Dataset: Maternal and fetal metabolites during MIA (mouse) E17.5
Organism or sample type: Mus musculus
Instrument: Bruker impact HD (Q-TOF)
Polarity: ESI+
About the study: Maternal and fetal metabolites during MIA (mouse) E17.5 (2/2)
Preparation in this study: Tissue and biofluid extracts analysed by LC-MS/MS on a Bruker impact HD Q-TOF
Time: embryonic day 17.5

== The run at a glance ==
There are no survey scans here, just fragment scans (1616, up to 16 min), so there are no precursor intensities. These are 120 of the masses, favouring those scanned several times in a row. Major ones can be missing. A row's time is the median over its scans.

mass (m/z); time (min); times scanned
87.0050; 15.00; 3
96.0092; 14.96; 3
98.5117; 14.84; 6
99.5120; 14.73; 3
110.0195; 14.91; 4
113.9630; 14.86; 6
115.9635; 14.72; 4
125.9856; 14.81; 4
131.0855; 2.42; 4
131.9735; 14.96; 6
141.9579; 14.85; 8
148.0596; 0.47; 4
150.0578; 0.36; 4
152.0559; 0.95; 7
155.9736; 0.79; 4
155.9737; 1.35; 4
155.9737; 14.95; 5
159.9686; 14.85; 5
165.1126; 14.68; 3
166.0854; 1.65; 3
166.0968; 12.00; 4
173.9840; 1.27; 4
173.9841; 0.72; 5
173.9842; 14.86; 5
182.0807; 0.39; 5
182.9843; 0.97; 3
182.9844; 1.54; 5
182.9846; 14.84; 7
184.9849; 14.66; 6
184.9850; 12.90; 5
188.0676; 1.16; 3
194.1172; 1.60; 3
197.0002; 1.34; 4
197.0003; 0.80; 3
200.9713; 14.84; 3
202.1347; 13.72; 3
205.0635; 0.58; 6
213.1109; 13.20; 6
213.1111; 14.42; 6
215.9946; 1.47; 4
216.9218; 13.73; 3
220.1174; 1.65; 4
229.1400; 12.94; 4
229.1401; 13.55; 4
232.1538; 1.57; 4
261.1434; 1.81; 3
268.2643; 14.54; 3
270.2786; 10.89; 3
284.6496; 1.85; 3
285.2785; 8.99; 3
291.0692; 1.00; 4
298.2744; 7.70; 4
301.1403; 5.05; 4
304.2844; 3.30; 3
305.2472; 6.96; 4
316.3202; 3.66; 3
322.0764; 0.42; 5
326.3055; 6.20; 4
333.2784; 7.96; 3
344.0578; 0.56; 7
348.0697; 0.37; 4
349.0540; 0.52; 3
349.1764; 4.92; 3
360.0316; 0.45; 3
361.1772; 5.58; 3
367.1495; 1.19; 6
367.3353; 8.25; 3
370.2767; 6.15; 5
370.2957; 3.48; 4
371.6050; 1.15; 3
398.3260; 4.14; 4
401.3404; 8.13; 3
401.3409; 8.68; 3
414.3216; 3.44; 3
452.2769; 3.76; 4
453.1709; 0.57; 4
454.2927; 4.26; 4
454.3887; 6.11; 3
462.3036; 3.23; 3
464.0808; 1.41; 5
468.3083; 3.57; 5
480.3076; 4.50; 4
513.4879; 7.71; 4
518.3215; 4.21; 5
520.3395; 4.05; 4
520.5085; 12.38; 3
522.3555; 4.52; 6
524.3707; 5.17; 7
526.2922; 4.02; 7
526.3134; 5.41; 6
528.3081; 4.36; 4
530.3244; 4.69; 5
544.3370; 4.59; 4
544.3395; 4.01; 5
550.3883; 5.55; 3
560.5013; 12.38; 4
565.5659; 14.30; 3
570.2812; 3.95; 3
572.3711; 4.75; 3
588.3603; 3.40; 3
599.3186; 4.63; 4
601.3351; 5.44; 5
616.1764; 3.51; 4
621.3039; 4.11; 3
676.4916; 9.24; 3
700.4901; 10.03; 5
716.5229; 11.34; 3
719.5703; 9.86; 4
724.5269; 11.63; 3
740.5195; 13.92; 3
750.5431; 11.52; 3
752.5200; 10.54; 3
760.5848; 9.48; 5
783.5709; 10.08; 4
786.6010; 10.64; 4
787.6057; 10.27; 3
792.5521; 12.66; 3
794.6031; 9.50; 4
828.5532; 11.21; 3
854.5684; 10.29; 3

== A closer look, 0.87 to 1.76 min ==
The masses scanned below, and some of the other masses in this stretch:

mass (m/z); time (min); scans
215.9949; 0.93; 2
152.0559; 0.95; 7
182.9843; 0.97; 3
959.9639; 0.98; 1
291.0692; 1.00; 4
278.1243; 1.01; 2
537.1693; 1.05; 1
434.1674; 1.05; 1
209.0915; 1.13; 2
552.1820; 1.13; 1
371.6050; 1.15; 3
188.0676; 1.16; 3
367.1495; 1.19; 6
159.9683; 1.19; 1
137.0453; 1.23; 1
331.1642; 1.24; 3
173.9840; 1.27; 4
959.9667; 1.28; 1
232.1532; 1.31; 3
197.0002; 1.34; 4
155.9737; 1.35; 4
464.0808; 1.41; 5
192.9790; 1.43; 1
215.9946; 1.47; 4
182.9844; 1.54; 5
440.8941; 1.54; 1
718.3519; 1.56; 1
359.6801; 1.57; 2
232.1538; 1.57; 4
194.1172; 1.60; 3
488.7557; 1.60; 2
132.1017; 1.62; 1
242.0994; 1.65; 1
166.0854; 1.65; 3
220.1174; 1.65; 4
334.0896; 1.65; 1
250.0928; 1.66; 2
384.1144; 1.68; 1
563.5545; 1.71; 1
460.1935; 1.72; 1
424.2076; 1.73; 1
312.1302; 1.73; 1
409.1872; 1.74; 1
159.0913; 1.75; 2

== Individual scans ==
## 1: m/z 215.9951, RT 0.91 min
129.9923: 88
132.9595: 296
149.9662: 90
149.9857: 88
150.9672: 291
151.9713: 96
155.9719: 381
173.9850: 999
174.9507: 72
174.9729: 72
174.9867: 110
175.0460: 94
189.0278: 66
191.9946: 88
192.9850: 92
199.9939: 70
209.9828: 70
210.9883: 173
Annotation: Likely inorganic or metal-containing ion.

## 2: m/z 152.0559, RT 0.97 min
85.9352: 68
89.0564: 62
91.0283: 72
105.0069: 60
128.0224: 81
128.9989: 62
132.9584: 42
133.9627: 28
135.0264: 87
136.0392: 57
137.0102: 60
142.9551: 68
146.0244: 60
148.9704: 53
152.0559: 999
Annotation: Tentative composition C5H6N5O+. A better scan would help confirm this.

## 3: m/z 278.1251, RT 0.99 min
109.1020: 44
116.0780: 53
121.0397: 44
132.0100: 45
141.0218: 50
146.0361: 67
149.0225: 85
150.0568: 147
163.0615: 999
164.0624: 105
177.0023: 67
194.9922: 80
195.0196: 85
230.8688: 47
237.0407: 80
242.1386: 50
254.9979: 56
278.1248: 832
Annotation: Tentatively Queuine, Nc1nc2[nH]cc(CNC3C=CC(O)C3O)c2c(=O)[nH]1 (C12H15N5O3, [M+H]+). Class: Pyrrolopyrimidines.
Candidates for C12H15N5O3 [M+H]+, with the chance of each: Queuine, Nc1nc2[nH]cc(CNC3C=CC(O)C3O)c2c(=O)[nH]1: 56%; none of these: 44%
Annotated peaks: m/z 278.1248 C12H16N5O3+ (precursor); m/z 163.0615 C7H7N4O+; m/z 149.0225 C8H5O3+; m/z 121.0397 C6H5N2O+

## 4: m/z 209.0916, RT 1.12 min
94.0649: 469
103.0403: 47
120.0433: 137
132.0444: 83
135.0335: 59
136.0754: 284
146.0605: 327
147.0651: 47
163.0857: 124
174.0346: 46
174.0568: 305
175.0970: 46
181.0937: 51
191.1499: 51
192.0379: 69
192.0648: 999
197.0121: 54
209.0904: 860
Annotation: Best structure, with high confidence: Kynurenine, Nc1ccccc1C(=O)CC(N)C(=O)O (C10H12N2O3, [M+H]+). Class: Organooxygen compounds. A better scan would help confirm this.
Candidates for C10H12N2O3 [M+H]+, with the chance of each: Kynurenine, Nc1ccccc1C(=O)CC(N)C(=O)O: 90%; none of these: 10%
Annotated peaks: m/z 209.0904 C10H13N2O3+ (precursor); m/z 192.0648 C10H10NO3+ loss of NH3; m/z 163.0857 C9H11N2O+ loss of CH2O2; m/z 146.0605 C9H8NO+ loss of CH5NO2; m/z 136.0754 C8H10NO+ (*CC(=O)c1ccccc1N); m/z 132.0444 C8H6NO+ loss of C2H7NO2; m/z 120.0433 C7H6NO+ (*C(=O)c1ccccc1N); m/z 94.0649 C6H8N+ (*c1ccccc1N)

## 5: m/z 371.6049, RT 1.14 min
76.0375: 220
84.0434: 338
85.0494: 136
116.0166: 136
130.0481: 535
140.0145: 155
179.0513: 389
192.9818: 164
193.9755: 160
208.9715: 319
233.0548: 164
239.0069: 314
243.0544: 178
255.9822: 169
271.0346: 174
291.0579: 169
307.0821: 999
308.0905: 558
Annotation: Fragments with one fitting formula: 84.0434 C4H6NO+. Possible markers: 84.0434 (glutamate or glutamine fragment).

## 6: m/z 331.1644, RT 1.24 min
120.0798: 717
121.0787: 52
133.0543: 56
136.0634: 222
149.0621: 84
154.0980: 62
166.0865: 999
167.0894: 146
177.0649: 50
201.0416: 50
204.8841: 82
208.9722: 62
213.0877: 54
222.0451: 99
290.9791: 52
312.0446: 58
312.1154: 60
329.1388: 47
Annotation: [2M+H]+ of C9H11NO2, probably Phenylalanine, NC(Cc1ccccc1)C(=O)O. Class: Carboxylic acids and derivatives. This ion alone may not settle the call.
Annotated peaks: m/z 177.0649 C9H9N2O2+; m/z 166.0865 C9H12NO2+; m/z 136.0634 C7H8N2O+•; m/z 120.0798 C8H10N+ phenylalanine immonium

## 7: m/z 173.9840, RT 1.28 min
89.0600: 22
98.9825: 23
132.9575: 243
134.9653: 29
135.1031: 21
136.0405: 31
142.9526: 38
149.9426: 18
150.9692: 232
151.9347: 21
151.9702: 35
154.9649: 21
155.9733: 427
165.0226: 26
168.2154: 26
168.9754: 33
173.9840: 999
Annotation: Likely inorganic or metal-containing ion.

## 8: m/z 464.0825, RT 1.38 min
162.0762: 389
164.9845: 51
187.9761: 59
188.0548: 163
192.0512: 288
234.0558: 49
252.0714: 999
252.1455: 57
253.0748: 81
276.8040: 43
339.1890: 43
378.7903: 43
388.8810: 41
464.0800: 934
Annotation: [M+H]+ of C14H18N5O11P. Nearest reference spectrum 2-[[9-[(2S,3S,4R,5R)-3,4-dihydroxy-5-(phosphonooxymethyl)oxolan-2-yl]purin-6-yl]amino]butanedioic acid, O=C(O)CC(Nc1ncnc2c1ncn2C1OC(COP(=O)(O)O)C(O)C1O)C(=O)O; the fit is partial, so an isomer is as likely. Compound class: Purine nucleotides.
Annotated peaks: m/z 464.0800 C14H19N5O11P+ (precursor); m/z 192.0512 C7H6N5O2+; m/z 188.0548 C7H10NO5+

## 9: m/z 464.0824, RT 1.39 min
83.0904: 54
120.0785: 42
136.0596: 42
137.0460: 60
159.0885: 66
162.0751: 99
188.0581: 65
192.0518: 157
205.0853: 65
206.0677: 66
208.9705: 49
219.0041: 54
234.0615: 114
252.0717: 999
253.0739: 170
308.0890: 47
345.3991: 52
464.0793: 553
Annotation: Level 3: C14H18N5O11P | [M+H]+ | 2-[[9-[(2S,3S,4R,5R)-3,4-dihydroxy-5-(phosphonooxymethyl)oxolan-2-yl]purin-6-yl]amino]butanedioic acid or isomer | O=C(O)CC(Nc1ncnc2c1ncn2C1OC(COP(=O)(O)O)C(O)C1O)C(=O)O. Compound class: Purine nucleotides.
Annotated peaks: m/z 464.0793 C14H19N5O11P+ (precursor); m/z 252.0717 C9H10N5O4+; m/z 234.0615 C9H8N5O3+; m/z 206.0677 C6H13N3O3P+; m/z 162.0751 C6H12NO4+; m/z 136.0596 C4H10NO4+

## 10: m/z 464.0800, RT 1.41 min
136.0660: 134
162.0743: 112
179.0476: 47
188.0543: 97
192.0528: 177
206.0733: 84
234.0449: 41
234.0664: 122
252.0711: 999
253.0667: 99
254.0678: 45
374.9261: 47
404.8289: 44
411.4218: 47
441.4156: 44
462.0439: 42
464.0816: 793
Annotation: [M+H]+ of C14H18N5O11P, probably N(6)-(1,2-dicarboxyethyl)-AMP, O=C(O)CC(Nc1ncnc2c1ncn2C1OC(COP(=O)(O)O)C(O)C1O)C(=O)O.
Candidates for C14H18N5O11P [M+H]+, with the chance of each: N(6)-(1,2-dicarboxyethyl)-AMP, O=C(O)CC(Nc1ncnc2c1ncn2C1OC(COP(=O)(O)O)C(O)C1O)C(=O)O: 79%; none of these: 21%
Annotated peaks: m/z 464.0816 C14H19N5O11P+ (precursor); m/z 253.0667 C7H13N2O8+; m/z 192.0528 C5H11N3O3P+

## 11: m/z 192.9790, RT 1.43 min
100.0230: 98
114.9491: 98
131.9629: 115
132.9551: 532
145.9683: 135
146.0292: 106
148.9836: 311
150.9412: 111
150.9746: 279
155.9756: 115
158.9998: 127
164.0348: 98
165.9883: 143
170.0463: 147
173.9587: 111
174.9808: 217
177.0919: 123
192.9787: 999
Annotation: Likely inorganic or metal-containing ion.

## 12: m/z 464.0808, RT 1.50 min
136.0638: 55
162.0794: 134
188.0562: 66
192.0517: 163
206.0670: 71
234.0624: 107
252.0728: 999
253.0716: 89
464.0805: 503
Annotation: Putatively 2-[[9-[(2S,3S,4R,5R)-3,4-dihydroxy-5-(phosphonooxymethyl)oxolan-2-yl]purin-6-yl]amino]butanedioic acid (C14H18N5O11P, [M+H]+): O=C(O)CC(Nc1ncnc2c1ncn2C1OC(COP(=O)(O)O)C(O)C1O)C(=O)O. (Nucleosides, nucleotides, and analogues / Purine nucleotides).
Annotated peaks: m/z 464.0805 C14H19N5O11P+ (precursor); m/z 234.0624 C7H13N3O4P+; m/z 206.0670 C8H8N5O2+; m/z 188.0562 C8H6N5O+

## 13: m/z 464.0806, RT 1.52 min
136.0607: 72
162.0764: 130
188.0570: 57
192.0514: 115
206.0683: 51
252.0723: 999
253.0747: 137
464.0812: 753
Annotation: C14H18N5O11P, seen as [M+H]+. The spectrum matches 2-[[9-[(2S,3S,4R,5R)-3,4-dihydroxy-5-(phosphonooxymethyl)oxolan-2-yl]purin-6-yl]amino]butanedioic acid, O=C(O)CC(Nc1ncnc2c1ncn2C1OC(COP(=O)(O)O)C(O)C1O)C(=O)O (MSI level 2). Regioisomers cannot be ruled out by MS2. Belongs to Nucleosides, nucleotides, and analogues / Purine nucleotides.
Annotated peaks: m/z 464.0812 C14H19N5O11P+ (precursor); m/z 252.0723 C9H10N5O4+ (*n1cnc2c(NC(CC(=O)O)C(=O)O)ncnc21); m/z 206.0683 C6H13N3O3P+; m/z 192.0514 C7H6N5O2+

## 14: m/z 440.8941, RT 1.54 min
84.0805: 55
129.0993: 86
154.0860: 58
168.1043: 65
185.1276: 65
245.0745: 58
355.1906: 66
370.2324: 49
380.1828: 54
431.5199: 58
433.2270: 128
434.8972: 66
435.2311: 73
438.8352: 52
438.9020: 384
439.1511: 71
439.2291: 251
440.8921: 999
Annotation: Fragments with one fitting formula: 154.0860 C8H12NO2+, 84.0805 C5H10N+.

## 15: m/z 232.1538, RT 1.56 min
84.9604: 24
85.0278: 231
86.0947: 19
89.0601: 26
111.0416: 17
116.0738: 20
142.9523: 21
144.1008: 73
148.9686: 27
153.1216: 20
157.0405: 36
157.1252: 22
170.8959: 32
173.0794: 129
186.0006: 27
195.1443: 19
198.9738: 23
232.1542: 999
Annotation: Lipid: CAR 4:0 (C11H21NO4, [M+H]+).
Annotated peaks: m/z 232.1542 C11H22NO4+ (precursor); m/z 173.0794 C8H13O4+ loss of C3H9N; m/z 144.1008 C7H14NO2+ loss of C4H8O2; m/z 89.0601 C4H9O2+; m/z 85.0278 C4H5O2+

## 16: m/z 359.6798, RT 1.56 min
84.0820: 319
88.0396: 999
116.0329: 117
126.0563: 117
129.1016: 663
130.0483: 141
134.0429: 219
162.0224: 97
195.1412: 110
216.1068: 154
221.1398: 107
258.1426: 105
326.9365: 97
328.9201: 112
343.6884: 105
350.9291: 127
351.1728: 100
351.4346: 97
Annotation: Fragments with one fitting formula: 129.1016 C6H13N2O+, 88.0396 C3H6NO2+.

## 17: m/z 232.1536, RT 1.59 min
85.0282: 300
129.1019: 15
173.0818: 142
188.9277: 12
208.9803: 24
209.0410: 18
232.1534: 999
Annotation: Composition C11H22NO4+; not identified further.
Annotated peaks: m/z 232.1534 C11H22NO4+ (precursor); m/z 85.0282 C4H5O2+

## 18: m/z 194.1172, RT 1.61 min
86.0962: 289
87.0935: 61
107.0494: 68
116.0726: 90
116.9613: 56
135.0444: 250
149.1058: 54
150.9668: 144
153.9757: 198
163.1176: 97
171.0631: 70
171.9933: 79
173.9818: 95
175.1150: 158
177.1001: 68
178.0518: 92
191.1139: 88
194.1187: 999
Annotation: Neutral losses: C3H9N to 135.0444. Fragments with one fitting formula: 107.0494 C7H7O+, 86.0962 C5H12N+. Possible markers: 86.0962 (leucine or isoleucine immonium).

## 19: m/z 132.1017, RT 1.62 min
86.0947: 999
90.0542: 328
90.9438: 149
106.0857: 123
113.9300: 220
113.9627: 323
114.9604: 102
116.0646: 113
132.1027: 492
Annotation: Composition C6H14NO2+; not identified further. May be an in-source fragment.

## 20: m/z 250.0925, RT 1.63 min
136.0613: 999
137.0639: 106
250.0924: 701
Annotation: Likely formula C10H11N5O3 ([M+H]+, ion C10H12N5O3+). A better scan would help confirm this.
Candidates for C10H11N5O3 [M+H]+, with the chance of each: Nc1ncnc2c1ncn2C1OC(CO)C=C1O: 8%; Nc1ncnc2c1ncn2C1C=C(O)C(CO)O1 (in silico): 5%; Nc1ncnc2c1ncn2C1OC(CO)C2OC21: 3%; none of these: 84%
Annotated peaks: m/z 250.0924 C10H12N5O3+ (precursor); m/z 136.0613 C5H6N5+

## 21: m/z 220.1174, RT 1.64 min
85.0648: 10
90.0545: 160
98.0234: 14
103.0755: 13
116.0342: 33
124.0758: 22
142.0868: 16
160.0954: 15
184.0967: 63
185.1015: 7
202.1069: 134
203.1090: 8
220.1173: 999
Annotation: C9H17NO5, seen as [M+H]+. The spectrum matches pantothenic acid, CC(C)(CO)C(O)C(=O)NCCC(=O)O (MSI level 2). Class: Organic oxygen compounds / Organooxygen compounds.
Annotated peaks: m/z 220.1173 C9H18NO5+ (precursor); m/z 202.1069 C9H16NO4+ loss of H2O; m/z 184.0967 C9H14NO3+ loss of 2 H2O; m/z 160.0954 C7H14NO3+ (*CNC(=O)C(O)C(C)(C)CO); m/z 124.0758 C7H10NO+; m/z 116.0342 C4H6NO3+ (*C(=O)NCCC(=O)O); m/z 103.0755 C5H11O2+ (*C(O)C(C)(C)CO); m/z 98.0234 C4H4NO2+; m/z 90.0545 C3H8NO2+; m/z 85.0648 C5H9O+

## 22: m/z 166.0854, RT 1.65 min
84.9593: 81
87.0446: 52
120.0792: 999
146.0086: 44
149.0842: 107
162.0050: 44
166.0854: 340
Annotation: Tentative composition C9H12NO2+. A better scan would help confirm this.

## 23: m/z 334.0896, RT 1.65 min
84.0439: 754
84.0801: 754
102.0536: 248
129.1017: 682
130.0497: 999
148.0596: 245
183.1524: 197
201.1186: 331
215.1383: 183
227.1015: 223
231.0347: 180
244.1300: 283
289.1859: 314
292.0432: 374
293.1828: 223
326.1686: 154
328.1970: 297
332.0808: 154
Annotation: Neutral losses: C3H6 to 292.0432. Fragments with one fitting formula: 130.0497 C5H8NO3+, 129.1017 C6H13N2O+, 84.0801 C5H10N+, 84.0439 C4H6NO+. Possible markers: 84.0801 (lysine or pipecolate immonium), 84.0439 (glutamate or glutamine fragment).

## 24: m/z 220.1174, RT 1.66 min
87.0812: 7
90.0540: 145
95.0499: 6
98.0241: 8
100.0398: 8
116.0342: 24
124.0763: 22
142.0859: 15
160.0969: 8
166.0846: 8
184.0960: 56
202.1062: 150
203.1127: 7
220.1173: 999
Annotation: pantothenic acid, C9H17NO5, [M+H]+, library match (level 2). SMILES CC(C)(CO)C(O)C(=O)NCCC(=O)O. (Organic oxygen compounds > Organooxygen compounds).
Annotated peaks: m/z 220.1173 C9H18NO5+ (precursor); m/z 202.1062 C9H16NO4+ loss of H2O; m/z 184.0960 C9H14NO3+ loss of 2 H2O; m/z 160.0969 C7H14NO3+ (*CNC(=O)C(O)C(C)(C)CO); m/z 142.0859 C7H12NO2+ loss of C2H6O3; m/z 116.0342 C4H6NO3+ (*C(=O)NCCC(=O)O); m/z 100.0398 C4H6NO2+; m/z 98.0241 C4H4NO2+; m/z 90.0540 C3H8NO2+

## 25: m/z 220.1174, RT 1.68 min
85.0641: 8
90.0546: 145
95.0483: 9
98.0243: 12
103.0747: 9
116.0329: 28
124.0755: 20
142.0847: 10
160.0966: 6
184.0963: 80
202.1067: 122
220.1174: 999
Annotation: Level 2: pantothenic acid | C9H17NO5 | [M+H]+ | CC(C)(CO)C(O)C(=O)NCCC(=O)O A positional isomer or stereoisomer could give the same spectrum. Class: Organic oxygen compounds / Organooxygen compounds.
Annotated peaks: m/z 220.1174 C9H18NO5+ (precursor); m/z 202.1067 C9H16NO4+ loss of H2O; m/z 184.0963 C9H14NO3+ loss of 2 H2O; m/z 160.0966 C7H14NO3+ (*CNC(=O)C(O)C(C)(C)CO); m/z 124.0755 C7H10NO+; m/z 116.0329 C4H6NO3+ (*C(=O)NCCC(=O)O); m/z 103.0747 C5H11O2+ (*C(O)C(C)(C)CO); m/z 98.0243 C4H4NO2+; m/z 95.0483 C6H7O+; m/z 90.0546 C3H8NO2+; m/z 85.0641 C5H9O+

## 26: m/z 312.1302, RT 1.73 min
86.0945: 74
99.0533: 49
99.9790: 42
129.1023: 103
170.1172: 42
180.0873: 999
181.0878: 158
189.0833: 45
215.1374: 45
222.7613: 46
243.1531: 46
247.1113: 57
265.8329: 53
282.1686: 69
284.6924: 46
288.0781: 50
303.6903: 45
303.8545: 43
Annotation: Tentatively N2,N2-Dimethylguanosine, CN(C)c1nc2c(ncn2C2OC(CO)C(O)C2O)c(=O)[nH]1 (C12H17N5O5, [M+H]+).
Candidates for C12H17N5O5 [M+H]+, with the chance of each: N2,N2-Dimethylguanosine, CN(C)c1nc2c(ncn2C2OC(CO)C(O)C2O)c(=O)[nH]1: 56%; none of these: 44%
Annotated peaks: m/z 180.0873 C7H10N5O+; m/z 170.1172 C9H16NO2+; m/z 129.1023 C6H13N2O+

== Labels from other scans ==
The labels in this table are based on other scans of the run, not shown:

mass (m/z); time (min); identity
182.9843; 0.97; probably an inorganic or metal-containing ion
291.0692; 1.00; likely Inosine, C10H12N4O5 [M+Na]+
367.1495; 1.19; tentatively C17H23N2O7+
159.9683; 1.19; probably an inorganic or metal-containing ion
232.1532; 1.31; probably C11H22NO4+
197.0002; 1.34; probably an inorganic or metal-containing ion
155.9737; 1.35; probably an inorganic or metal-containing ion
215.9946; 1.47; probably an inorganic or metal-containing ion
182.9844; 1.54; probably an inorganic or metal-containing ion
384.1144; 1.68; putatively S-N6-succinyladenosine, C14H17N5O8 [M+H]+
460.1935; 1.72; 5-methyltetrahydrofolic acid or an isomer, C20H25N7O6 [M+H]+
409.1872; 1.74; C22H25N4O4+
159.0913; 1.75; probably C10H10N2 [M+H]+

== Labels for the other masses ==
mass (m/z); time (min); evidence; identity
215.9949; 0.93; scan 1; probably an inorganic or metal-containing ion
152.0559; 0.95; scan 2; tentatively C5H6N5O+
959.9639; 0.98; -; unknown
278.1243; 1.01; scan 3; tentatively Queuine, C12H15N5O3 [M+H]+
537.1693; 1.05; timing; probably [2M+H]+ of the molecule that gives 291.0692 (likely Inosine)
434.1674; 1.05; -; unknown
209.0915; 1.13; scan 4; likely Kynurenine, C10H12N2O3 [M+H]+
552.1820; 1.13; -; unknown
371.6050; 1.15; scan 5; unknown
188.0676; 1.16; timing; probably [M+Na]+ of the molecule that gives 331.1642 (likely Phenylalanine)
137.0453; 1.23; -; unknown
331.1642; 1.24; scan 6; likely Phenylalanine, C9H11NO2 [2M+H]+
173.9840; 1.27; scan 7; probably an inorganic or metal-containing ion
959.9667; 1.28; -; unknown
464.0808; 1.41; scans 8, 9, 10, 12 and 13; likely N(6)-(1,2-dicarboxyethyl)-AMP, C14H18N5O11P [M+H]+
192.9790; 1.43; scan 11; probably an inorganic or metal-containing ion
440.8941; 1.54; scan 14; unknown
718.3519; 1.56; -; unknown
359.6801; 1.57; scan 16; unknown
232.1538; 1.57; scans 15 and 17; CAR 4:0, C11H21NO4 [M+H]+
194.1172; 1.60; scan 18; unknown
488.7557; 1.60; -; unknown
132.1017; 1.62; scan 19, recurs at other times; probably C6H14NO2+ (perhaps background, or a peak's tail)
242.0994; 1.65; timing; probably [M+Na]+ of the molecule that gives 220.1174 (putatively pantothenic acid)
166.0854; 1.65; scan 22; tentatively C9H12NO2+
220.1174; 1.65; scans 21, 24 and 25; putatively pantothenic acid, C9H17NO5 [M+H]+
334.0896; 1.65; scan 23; unknown
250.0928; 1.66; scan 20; probably C10H11N5O3 [M+H]+
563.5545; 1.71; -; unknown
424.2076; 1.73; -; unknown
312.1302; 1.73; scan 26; tentatively N2,N2-Dimethylguanosine, C12H17N5O5 [M+H]+

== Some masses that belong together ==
- At 1.00 min, 2 masses probably come from one molecule, likely Inosine (C10H12N4O5): 291.0692 [M+Na]+ and 537.1693 [2M+H]+.
- At 1.24 min, 2 masses probably come from one molecule, likely Phenylalanine (C9H11NO2): 331.1642 [2M+H]+ and 188.0676 [M+Na]+.
- At 1.65 min, 2 masses probably come from one molecule, putatively pantothenic acid (C9H17NO5): 220.1174 [M+H]+ and 242.0994 [M+Na]+.